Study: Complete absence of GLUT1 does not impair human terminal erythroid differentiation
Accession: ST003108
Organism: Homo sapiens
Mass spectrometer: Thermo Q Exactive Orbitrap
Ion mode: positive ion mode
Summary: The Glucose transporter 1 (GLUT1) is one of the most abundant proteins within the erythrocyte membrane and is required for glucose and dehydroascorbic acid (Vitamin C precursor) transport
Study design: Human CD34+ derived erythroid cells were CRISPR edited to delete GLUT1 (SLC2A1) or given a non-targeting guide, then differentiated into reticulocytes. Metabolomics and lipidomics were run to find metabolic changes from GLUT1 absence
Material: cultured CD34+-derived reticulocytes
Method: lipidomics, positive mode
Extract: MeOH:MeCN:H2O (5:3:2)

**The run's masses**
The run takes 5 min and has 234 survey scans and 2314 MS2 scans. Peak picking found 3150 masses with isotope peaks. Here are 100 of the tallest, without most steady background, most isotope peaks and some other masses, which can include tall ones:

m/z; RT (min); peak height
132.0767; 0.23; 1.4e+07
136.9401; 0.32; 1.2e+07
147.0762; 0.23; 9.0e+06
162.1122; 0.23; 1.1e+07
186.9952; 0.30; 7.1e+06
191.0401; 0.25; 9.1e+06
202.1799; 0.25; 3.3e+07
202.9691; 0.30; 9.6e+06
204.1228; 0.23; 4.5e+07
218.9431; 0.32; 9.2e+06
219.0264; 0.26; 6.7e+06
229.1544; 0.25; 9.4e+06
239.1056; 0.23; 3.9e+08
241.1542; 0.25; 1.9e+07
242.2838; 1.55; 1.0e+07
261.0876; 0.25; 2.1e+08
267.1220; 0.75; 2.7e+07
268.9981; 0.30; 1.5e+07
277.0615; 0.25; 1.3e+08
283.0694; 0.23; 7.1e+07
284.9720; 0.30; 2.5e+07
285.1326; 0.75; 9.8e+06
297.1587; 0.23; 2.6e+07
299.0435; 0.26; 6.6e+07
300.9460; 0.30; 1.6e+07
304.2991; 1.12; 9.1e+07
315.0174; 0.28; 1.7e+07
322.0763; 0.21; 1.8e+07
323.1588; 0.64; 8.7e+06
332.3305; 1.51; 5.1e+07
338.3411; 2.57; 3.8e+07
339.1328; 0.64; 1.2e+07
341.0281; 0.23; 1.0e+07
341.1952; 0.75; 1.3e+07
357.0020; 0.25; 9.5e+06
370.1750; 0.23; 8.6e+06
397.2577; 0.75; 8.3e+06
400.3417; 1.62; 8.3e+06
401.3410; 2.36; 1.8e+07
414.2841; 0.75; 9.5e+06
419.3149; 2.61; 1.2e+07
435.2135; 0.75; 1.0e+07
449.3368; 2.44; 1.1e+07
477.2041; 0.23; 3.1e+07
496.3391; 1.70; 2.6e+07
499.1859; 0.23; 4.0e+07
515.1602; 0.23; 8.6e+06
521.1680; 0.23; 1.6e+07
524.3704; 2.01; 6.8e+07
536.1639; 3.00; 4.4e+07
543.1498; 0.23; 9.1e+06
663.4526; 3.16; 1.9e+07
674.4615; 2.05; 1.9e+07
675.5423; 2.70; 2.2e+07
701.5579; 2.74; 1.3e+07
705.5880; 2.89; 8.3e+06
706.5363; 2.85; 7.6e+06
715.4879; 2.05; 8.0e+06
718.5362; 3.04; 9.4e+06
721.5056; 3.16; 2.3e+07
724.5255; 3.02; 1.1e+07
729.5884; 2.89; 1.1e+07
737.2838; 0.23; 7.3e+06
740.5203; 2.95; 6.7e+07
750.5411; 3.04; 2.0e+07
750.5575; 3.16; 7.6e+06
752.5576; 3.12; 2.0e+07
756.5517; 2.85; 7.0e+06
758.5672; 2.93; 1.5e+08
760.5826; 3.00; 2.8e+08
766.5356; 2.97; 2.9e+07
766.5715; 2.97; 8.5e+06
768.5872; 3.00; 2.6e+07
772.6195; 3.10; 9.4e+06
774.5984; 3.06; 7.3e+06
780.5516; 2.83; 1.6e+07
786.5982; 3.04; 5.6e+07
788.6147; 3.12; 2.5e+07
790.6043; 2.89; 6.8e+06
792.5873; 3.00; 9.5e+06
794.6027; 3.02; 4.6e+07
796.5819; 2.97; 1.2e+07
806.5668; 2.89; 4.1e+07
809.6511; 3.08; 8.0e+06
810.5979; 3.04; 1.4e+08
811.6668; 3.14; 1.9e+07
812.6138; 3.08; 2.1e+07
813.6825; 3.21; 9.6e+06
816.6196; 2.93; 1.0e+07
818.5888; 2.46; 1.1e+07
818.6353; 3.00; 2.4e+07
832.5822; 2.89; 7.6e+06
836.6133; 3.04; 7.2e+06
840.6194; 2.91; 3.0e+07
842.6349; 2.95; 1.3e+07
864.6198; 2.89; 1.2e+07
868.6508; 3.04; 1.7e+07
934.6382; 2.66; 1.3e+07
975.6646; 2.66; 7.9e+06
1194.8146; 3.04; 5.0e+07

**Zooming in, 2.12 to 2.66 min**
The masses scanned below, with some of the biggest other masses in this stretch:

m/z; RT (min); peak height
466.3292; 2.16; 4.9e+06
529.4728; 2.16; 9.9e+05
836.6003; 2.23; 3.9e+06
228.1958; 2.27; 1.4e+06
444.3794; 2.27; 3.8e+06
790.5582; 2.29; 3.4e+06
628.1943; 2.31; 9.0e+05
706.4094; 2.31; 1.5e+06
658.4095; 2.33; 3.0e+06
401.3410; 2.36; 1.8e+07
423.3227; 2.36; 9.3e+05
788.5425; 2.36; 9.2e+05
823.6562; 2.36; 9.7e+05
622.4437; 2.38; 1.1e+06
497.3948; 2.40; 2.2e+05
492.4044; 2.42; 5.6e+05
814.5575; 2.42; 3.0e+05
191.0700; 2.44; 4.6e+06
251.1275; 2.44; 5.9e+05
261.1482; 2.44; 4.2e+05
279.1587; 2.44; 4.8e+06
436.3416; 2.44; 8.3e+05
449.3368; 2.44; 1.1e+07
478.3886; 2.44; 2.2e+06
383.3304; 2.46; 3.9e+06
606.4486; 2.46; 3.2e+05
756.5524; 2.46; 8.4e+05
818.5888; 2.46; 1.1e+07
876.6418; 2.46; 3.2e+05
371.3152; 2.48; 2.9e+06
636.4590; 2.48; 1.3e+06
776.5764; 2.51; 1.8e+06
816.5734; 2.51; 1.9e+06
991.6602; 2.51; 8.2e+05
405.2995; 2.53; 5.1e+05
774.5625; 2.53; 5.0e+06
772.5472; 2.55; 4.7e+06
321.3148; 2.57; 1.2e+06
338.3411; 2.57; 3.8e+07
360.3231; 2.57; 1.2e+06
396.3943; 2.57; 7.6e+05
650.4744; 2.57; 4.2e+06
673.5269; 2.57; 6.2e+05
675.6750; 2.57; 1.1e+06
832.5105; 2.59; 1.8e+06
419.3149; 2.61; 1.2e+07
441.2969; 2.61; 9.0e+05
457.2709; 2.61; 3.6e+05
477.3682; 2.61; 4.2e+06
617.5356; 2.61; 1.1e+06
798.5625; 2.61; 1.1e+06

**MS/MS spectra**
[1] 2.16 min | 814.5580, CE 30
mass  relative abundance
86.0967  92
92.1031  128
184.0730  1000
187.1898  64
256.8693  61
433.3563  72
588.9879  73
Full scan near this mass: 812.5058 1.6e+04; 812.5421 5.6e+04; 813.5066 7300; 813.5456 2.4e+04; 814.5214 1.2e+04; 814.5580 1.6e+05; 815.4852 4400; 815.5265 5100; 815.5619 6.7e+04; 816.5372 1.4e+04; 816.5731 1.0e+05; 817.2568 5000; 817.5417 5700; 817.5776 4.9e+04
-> C44H81NO10P+; most likely C44H82NO11P as [M+H-H2O]+. No structure assigned. (p = 0.82). Likely class: Glycerophospholipids.
Structure candidates, most likely first:
- p-isopgf2-pc, CCCCCCCCCCCCCCCC(=O)OCC(COP(=O)([O-])OCC[N+](C)(C)C)OC(=O)CCCC=CCC1C(O)CC(O)C1C=CC(O)CCCCC as [M+H-H2O]+ 0.20
- CCC=CCC(O)C=CC1C2CC(OO2)C1CC=CCCCC(=O)OC(COCCCCCCCCCCCCCCCC)COP(=O)([O-])OCC[N+](C)(C)C as [M+H]+ 0.04
- CCCCCCCCCCCCCCC=COCC(COP(=O)([O-])OCC[N+](C)(C)C)OC(=O)CCCC=CCC1C(O)CC(=O)C1C=CC(O)CCCCC as [M+H]+ 0.04
- other 0.72
Fragment ions:
- 86.0967 = C5H12N+
- 184.0730 = C5H15NO4P+

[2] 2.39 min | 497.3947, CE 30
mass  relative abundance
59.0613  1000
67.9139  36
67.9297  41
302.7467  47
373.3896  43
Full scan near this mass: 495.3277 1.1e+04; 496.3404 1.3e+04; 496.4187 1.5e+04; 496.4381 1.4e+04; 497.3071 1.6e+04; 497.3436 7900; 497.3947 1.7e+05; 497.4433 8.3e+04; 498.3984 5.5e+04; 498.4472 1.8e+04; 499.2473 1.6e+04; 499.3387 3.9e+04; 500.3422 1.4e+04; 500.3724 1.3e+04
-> By mass alone: 59.0613 C2H7N2+. Ranked ion formulas (unconfirmed): C28H53N2O5+ 0.30. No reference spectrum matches.

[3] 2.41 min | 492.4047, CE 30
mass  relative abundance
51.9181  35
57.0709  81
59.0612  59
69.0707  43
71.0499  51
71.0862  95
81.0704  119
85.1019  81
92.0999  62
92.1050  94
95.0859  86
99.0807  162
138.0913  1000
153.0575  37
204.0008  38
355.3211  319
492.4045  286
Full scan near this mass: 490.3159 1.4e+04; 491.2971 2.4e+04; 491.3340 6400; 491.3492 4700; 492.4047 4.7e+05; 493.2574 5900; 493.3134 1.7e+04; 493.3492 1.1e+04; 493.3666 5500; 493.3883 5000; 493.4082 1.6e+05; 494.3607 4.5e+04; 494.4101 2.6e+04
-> Best ion formula, uncertain: C30H54NO4+. (p = 0.54).
Fragment ions:
- 57.0709 = C4H9+
- 69.0707 = C5H9+
- 71.0499 = C4H7O+
- 71.0862 = C5H11+
- 81.0704 = C6H9+
- 85.1019 = C6H13+
- 95.0859 = C7H11+
- 99.0807 = C6H11O+
- 138.0913 = C8H12NO+
- 355.3211 = C22H43O3+
- 492.4045 = precursor

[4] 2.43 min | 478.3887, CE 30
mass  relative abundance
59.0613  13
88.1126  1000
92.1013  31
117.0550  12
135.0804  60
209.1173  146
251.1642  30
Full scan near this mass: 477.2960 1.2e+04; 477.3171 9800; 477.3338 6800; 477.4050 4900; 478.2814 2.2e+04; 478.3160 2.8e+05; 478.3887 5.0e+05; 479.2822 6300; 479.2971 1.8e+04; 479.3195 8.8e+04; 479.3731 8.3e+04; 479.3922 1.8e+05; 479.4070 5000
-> Best ion formula, uncertain: C29H52NO4+. (p = 0.86). Likely class: Steroids and steroid derivatives.
Fragment ions:
- 88.1126 = C5H14N+
- 135.0804 = C9H11O+
- 209.1173 = C12H17O3+

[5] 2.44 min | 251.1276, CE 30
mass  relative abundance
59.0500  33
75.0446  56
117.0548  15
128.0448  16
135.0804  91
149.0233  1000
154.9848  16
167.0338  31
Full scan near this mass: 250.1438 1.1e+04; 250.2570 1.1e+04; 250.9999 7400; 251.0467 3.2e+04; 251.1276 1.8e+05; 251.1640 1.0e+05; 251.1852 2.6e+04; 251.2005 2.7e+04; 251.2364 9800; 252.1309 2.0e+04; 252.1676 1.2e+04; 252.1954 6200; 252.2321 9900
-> C14H19O4+; most likely C14H18O4 as [M+H]+. No structure assigned. (p = 1.00). Likely class: Benzene and substituted derivatives.
Structure candidates for C14H18O4 [M+H]+, most likely first:
- Diisopropyl phthalate, CC(C)OC(=O)c1ccccc1C(=O)OC(C)C 0.17
- Dipropyl phthalate, CCCOC(=O)c1ccccc1C(=O)OCCC 0.07
- other 0.76
Fragment ions:
- 75.0446 = C3H7O2+
- 135.0804 = C9H11O+
- 149.0233 = C8H5O3+

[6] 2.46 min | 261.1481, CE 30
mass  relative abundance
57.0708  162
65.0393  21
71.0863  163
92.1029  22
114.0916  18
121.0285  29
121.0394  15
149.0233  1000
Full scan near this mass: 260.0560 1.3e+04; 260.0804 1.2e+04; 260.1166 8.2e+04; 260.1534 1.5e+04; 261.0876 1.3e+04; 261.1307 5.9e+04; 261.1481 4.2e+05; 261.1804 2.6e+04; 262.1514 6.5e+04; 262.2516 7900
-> Composition C16H21O3+; not identified further. (p = 1.00). Likely class: Benzene and substituted derivatives.
Fragment ions:
- 57.0708 = C4H9+
- 71.0863 = C5H11+
- 149.0233 = C8H5O3+

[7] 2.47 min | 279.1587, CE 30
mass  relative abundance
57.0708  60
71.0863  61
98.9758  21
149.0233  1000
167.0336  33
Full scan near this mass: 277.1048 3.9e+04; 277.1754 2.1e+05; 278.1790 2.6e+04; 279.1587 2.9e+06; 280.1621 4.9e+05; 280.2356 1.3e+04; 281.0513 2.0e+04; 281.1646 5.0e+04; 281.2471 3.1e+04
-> [M+H]+ of C16H22O4; best candidate, uncertain: MEHP, CCCCC(CC)COC(=O)c1ccccc1C(=O)O. (p = 0.58). Likely class: Benzene and substituted derivatives.
Structure candidates for C16H22O4 [M+H]+, most likely first:
- MEHP, CCCCC(CC)COC(=O)c1ccccc1C(=O)O 0.58
- Octyl hydrogen phthalate, CCCCCCCCOC(=O)c1ccccc1C(=O)O 0.04
- other 0.38
Fragment ions:
- 57.0708 = C4H9+
- 71.0863 = C5H11+
- 149.0233 = C8H5O3+

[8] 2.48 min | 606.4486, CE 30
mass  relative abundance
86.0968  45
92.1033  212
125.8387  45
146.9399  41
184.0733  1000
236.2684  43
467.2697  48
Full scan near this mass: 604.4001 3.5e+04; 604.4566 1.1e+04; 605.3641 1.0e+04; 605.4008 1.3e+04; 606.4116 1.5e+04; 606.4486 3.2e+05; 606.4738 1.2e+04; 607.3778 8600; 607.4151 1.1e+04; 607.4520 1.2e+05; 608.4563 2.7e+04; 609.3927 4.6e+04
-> C32H65NO7P+; most likely C32H64NO7P as [M+H]+. No structure assigned. (p = 0.76). Likely class: Glycerophospholipids. This scan alone may not settle the call.
Fragment ions:
- 86.0968 = C5H12N+
- 184.0733 = C5H15NO4P+

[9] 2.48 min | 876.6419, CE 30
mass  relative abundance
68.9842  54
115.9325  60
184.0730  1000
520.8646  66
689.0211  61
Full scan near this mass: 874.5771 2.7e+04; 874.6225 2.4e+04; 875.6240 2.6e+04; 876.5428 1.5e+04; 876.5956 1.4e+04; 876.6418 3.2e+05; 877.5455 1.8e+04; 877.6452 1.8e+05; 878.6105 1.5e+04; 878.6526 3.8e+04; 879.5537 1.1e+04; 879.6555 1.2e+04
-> Level 4: C51H91NO8P+.
Fragment ions:
- 184.0730 = C5H15NO4P+

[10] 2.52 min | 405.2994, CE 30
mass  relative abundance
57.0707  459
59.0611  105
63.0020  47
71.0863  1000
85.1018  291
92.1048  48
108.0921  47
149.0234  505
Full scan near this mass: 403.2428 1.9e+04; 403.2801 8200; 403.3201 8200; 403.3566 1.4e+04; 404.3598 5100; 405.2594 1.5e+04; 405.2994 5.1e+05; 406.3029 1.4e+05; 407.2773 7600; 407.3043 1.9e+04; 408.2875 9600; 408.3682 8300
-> C25H41O4+; most likely C25H40O4 as [M+H]+. No structure assigned. (p = 0.96). Likely class: Benzene and substituted derivatives.
Structure candidates for C25H40O4 [M+H]+, most likely first:
- 1-O-heptyl 2-O-(8-methylnonyl) benzene-1,2-dicarboxylate, CCCCCCCOC(=O)c1ccccc1C(=O)OCCCCCCCC(C)C 0.20
- CC(C)CCCCCCCOC(=O)c1ccccc1C(=O)OCCCCC(C)C (in silico) 0.10
- CC(C)CCCCCCOC(=O)c1ccccc1C(=O)OCCCCCC(C)C 0.05
- CCCCCCCCCCOC(=O)c1ccccc1C(=O)OC(C(C)C)C(C)C 0.04
- other 0.61
Fragment ions:
- 57.0707 = C4H9+
- 71.0863 = C5H11+
- 85.1018 = C6H13+
- 149.0234 = C8H5O3+

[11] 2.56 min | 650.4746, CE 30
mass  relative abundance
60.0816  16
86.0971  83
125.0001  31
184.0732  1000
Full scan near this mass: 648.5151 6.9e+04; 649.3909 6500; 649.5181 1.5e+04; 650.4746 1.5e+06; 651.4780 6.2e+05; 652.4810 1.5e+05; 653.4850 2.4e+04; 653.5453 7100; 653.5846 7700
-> Composition C34H69NO8P+; not identified further. (p = 1.00). Likely class: Glycerophospholipids.
Fragment ions:
- 86.0971 = C5H12N+
- 184.0732 = C5H15NO4P+

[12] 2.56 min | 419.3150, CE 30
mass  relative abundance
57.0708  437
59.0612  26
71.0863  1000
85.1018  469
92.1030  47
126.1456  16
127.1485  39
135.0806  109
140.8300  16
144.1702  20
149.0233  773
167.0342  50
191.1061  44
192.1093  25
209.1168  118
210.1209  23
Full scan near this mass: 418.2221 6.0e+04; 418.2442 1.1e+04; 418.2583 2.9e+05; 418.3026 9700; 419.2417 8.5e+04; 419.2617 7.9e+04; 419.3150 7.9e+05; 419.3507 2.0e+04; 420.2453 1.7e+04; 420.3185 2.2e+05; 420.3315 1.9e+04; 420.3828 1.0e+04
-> Level 4: C26H42O4 | [M+H]+.
Fragment ions:
- 57.0708 = C4H9+
- 71.0863 = C5H11+
- 85.1018 = C6H13+
- 135.0806 = C9H11O+
- 149.0233 = C8H5O3+
- 167.0342 = C8H7O4+

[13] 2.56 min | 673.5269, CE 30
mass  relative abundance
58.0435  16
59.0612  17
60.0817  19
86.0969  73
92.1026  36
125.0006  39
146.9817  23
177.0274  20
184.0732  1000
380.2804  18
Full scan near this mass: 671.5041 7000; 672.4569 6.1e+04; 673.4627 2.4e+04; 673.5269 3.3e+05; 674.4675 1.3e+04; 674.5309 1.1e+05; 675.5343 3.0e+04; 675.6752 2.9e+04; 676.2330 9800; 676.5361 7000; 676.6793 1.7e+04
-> C37H74N2O6P+; most likely C37H73N2O6P as [M+H]+. No structure assigned. (p = 0.99). Likely class: Sphingolipids.
Fragment ions:
- 86.0969 = C5H12N+
- 184.0732 = C5H15NO4P+

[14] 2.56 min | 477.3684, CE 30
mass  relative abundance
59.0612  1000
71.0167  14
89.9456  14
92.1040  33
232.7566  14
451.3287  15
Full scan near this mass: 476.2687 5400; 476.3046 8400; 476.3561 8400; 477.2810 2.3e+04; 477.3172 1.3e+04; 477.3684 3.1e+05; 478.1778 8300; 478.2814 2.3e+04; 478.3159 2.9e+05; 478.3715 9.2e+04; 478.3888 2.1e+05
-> By mass alone: 59.0612 C2H7N2+. Ranked ion formulas (unconfirmed): C28H49N2O4+ 0.66. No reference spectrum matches.

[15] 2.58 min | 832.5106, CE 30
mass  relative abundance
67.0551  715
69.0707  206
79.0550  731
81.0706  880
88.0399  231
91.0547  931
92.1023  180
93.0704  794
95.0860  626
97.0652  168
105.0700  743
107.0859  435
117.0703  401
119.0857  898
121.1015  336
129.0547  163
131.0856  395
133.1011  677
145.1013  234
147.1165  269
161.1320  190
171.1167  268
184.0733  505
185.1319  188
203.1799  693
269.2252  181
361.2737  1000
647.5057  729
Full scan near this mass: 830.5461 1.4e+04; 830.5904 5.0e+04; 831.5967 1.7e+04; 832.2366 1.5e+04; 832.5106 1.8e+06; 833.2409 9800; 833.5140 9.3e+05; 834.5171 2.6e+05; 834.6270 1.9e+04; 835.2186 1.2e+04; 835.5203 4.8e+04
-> Level 3: PS 40:8 | C46H74NO10P | [M+H]+.
Fragment ions:
- 67.0551 = C5H7+
- 69.0707 = C5H9+
- 79.0550 = C6H7+
- 81.0706 = C6H9+
- 88.0399 = C3H6NO2+
- 91.0547 = C7H7+
- 93.0704 = C7H9+
- 95.0860 = C7H11+
- 97.0652 = C6H9O+
- 105.0700 = C8H9+
- 107.0859 = C8H11+
- 117.0703 = C9H9+
- 119.0857 = C9H11+
- 121.1015 = C9H13+
- 129.0547 = C6H9O3+
- 131.0856 = C10H11+
- 133.1011 = C10H13+
- 145.1013 = C11H13+
- 147.1165 = C11H15+
- 171.1167 = C13H15+
- 203.1799 = C15H23+
- 361.2737 = C23H37O3+

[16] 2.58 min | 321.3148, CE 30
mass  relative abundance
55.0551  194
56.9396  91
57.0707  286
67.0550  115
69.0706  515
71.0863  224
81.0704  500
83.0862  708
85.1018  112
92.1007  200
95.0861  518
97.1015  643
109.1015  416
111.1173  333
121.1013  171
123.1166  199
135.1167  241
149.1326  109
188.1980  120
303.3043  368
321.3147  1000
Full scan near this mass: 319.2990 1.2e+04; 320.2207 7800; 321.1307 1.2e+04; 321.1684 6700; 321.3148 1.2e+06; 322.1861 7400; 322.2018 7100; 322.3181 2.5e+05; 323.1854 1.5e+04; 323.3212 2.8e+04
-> Composition C22H41O+; not identified further. (p = 1.00). Likely class: Fatty Acyls.
Fragment ions:
- 55.0551 = C4H7+
- 57.0707 = C4H9+
- 67.0550 = C5H7+
- 69.0706 = C5H9+
- 71.0863 = C5H11+
- 81.0704 = C6H9+
- 83.0862 = C6H11+
- 85.1018 = C6H13+
- 95.0861 = C7H11+
- 97.1015 = C7H13+
- 109.1015 = C8H13+
- 111.1173 = C8H15+
- 121.1013 = C9H13+
- 123.1166 = C9H15+
- 135.1167 = C10H15+
- 149.1326 = C11H17+
- 303.3043 = C22H39+
- 321.3147 = precursor

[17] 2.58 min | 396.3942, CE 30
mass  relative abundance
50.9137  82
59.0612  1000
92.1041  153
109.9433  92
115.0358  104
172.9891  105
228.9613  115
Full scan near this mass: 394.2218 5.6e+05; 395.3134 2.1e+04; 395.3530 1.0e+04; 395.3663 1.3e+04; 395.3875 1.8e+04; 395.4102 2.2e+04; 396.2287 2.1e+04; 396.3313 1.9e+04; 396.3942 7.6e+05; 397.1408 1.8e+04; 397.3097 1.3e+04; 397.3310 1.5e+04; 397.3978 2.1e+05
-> By mass alone: 59.0612 C2H7N2+. Ranked ion formulas (unconfirmed): C24H50N3O+ 0.09. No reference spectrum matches.

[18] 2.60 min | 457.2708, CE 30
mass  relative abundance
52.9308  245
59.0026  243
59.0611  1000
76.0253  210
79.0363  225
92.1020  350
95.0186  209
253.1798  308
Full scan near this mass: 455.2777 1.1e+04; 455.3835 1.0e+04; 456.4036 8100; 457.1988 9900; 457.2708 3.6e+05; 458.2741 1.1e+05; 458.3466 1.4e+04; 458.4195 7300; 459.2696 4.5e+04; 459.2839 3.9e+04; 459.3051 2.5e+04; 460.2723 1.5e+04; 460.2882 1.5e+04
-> Comes out with scan 12, and the two masses fit one molecule, C26H42O4, as [M+H]+ there and [M+K]+ here. So this ion is probably C26H42KO4+.

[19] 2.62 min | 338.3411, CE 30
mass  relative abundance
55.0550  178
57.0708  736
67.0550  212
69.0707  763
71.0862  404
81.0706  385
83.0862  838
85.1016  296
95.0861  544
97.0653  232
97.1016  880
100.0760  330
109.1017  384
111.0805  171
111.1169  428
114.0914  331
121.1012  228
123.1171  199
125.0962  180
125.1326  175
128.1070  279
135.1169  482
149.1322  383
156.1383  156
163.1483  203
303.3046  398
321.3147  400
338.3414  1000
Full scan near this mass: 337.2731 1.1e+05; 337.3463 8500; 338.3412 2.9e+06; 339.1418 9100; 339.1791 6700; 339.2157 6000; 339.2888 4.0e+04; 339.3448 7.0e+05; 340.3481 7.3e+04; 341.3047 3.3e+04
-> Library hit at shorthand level: FA 22:1 amide | C22H43NO | [M+H]+. Belongs to fatty acid amide.
Fragment ions:
- 55.0550 = C4H7+
- 57.0708 = C4H9+
- 67.0550 = C5H7+
- 69.0707 = C5H9+
- 71.0862 = C5H11+
- 81.0706 = C6H9+
- 83.0862 = C6H11+
- 85.1016 = C6H13+
- 95.0861 = C7H11+
- 97.0653 = C6H9O+
- 97.1016 = C7H13+
- 100.0760 = C5H10NO+
- 109.1017 = C8H13+
- 111.0805 = C7H11O+
- 111.1169 = C8H15+
- 114.0914 = C6H12NO+
- 121.1012 = C9H13+
- 123.1171 = C9H15+
- 125.0962 = C8H13O+
- 125.1326 = C9H17+
- 128.1070 = C7H14NO+
- 135.1169 = C10H15+
- 149.1322 = C11H17+
- 156.1383 = C9H18NO+
- 163.1483 = C12H19+
- 303.3046 = C22H39+
- 321.3147 = C22H41O+
- 338.3414 = precursor

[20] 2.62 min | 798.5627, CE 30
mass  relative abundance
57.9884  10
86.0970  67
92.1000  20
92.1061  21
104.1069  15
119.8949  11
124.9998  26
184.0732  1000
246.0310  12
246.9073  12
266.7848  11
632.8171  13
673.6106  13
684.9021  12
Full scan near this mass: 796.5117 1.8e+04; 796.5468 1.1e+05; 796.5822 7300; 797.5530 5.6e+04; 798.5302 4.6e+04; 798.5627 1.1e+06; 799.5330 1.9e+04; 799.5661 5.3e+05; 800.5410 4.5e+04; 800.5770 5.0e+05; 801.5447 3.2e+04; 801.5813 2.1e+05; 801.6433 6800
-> [M+H]+ of PC 36:4;O, C44H80NO9P. (p = 0.97).
Fragment ions:
- 86.0970 = C5H12N+
- 184.0732 = C5H15NO4P+

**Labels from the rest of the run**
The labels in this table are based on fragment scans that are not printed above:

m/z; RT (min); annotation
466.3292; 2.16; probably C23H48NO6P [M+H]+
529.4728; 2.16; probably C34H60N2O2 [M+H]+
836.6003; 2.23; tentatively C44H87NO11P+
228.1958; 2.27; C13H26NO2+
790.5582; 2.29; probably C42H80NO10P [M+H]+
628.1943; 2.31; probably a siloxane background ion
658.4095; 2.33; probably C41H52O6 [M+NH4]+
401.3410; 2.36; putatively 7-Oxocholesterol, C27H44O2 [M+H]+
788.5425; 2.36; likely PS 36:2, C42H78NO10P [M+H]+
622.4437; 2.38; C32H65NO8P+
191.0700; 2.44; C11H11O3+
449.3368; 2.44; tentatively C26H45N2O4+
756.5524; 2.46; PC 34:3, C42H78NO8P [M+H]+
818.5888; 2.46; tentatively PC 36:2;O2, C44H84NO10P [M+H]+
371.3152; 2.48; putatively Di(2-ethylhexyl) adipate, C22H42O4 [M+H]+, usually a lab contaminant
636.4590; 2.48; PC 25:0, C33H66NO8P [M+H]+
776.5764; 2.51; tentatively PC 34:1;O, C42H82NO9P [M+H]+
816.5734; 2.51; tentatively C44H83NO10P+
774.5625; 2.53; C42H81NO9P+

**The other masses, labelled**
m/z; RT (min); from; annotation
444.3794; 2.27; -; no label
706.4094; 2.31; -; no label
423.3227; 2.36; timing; probably [M+Na]+ of the molecule that gives 401.3410 (putatively 7-Oxocholesterol)
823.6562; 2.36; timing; probably [2M+Na]+ of the molecule that gives 401.3410 (putatively 7-Oxocholesterol)
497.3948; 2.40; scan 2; no label
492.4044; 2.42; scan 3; tentatively C30H54NO4+
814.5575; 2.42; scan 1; probably C44H82NO11P [M+H-H2O]+
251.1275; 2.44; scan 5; probably C14H18O4 [M+H]+
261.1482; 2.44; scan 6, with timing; probably [M+H-H2O]+ of the molecule that gives 279.1587 (tentatively MEHP), usually a lab contaminant
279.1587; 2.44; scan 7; tentatively MEHP, C16H22O4 [M+H]+, usually a lab contaminant
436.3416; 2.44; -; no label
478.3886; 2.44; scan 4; tentatively C29H52NO4+
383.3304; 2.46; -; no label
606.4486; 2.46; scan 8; probably C32H64NO7P [M+H]+
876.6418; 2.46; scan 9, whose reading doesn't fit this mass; no label
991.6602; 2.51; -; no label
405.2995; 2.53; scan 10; probably C25H40O4 [M+H]+
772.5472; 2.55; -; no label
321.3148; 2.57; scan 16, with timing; probably [M+H-NH3]+ of the molecule that gives 338.3411 (putatively FA 22:1 amide), usually a lab contaminant
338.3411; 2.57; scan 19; putatively FA 22:1 amide, C22H43NO [M+H]+, usually a lab contaminant
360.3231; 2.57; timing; probably [M+Na]+ of the molecule that gives 338.3411 (putatively FA 22:1 amide), usually a lab contaminant
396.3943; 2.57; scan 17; no label
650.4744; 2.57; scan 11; C34H69NO8P+
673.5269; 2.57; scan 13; probably C37H73N2O6P [M+H]+
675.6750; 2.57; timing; probably [2M+H]+ of the molecule that gives 338.3411 (putatively FA 22:1 amide), usually a lab contaminant
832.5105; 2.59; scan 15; PS 40:8, C46H74NO10P [M+H]+
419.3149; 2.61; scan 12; probably C26H42O4 [M+H]+
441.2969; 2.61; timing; probably [M+Na]+ of the molecule that gives 419.3149 (C26H42O4)
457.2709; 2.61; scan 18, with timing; probably [M+K]+ of the molecule that gives 419.3149 (C26H42O4)
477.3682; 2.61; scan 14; no label
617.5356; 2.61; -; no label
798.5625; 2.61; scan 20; PC 36:4;O, C44H80NO9P [M+H]+

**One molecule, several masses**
- At 2.36 min, 3 masses probably come from one molecule, putatively 7-Oxocholesterol (C27H44O2): 401.3410 [M+H]+, 423.3227 [M+Na]+ and 823.6562 [2M+Na]+.
- At 2.44 min, 2 masses probably come from one molecule, tentatively MEHP (C16H22O4), usually a lab contaminant: 279.1587 [M+H]+ and 261.1482 [M+H-H2O]+.
- At 2.57 min, 4 masses probably come from one molecule, putatively FA 22:1 amide (C22H43NO), usually a lab contaminant: 338.3411 [M+H]+, 360.3231 [M+Na]+, 675.6750 [2M+H]+ and 321.3148 [M+H-NH3]+.
- At 2.61 min, 3 masses probably come from one molecule, C26H42O4: 419.3149 [M+H]+, 441.2969 [M+Na]+ and 457.2709 [M+K]+.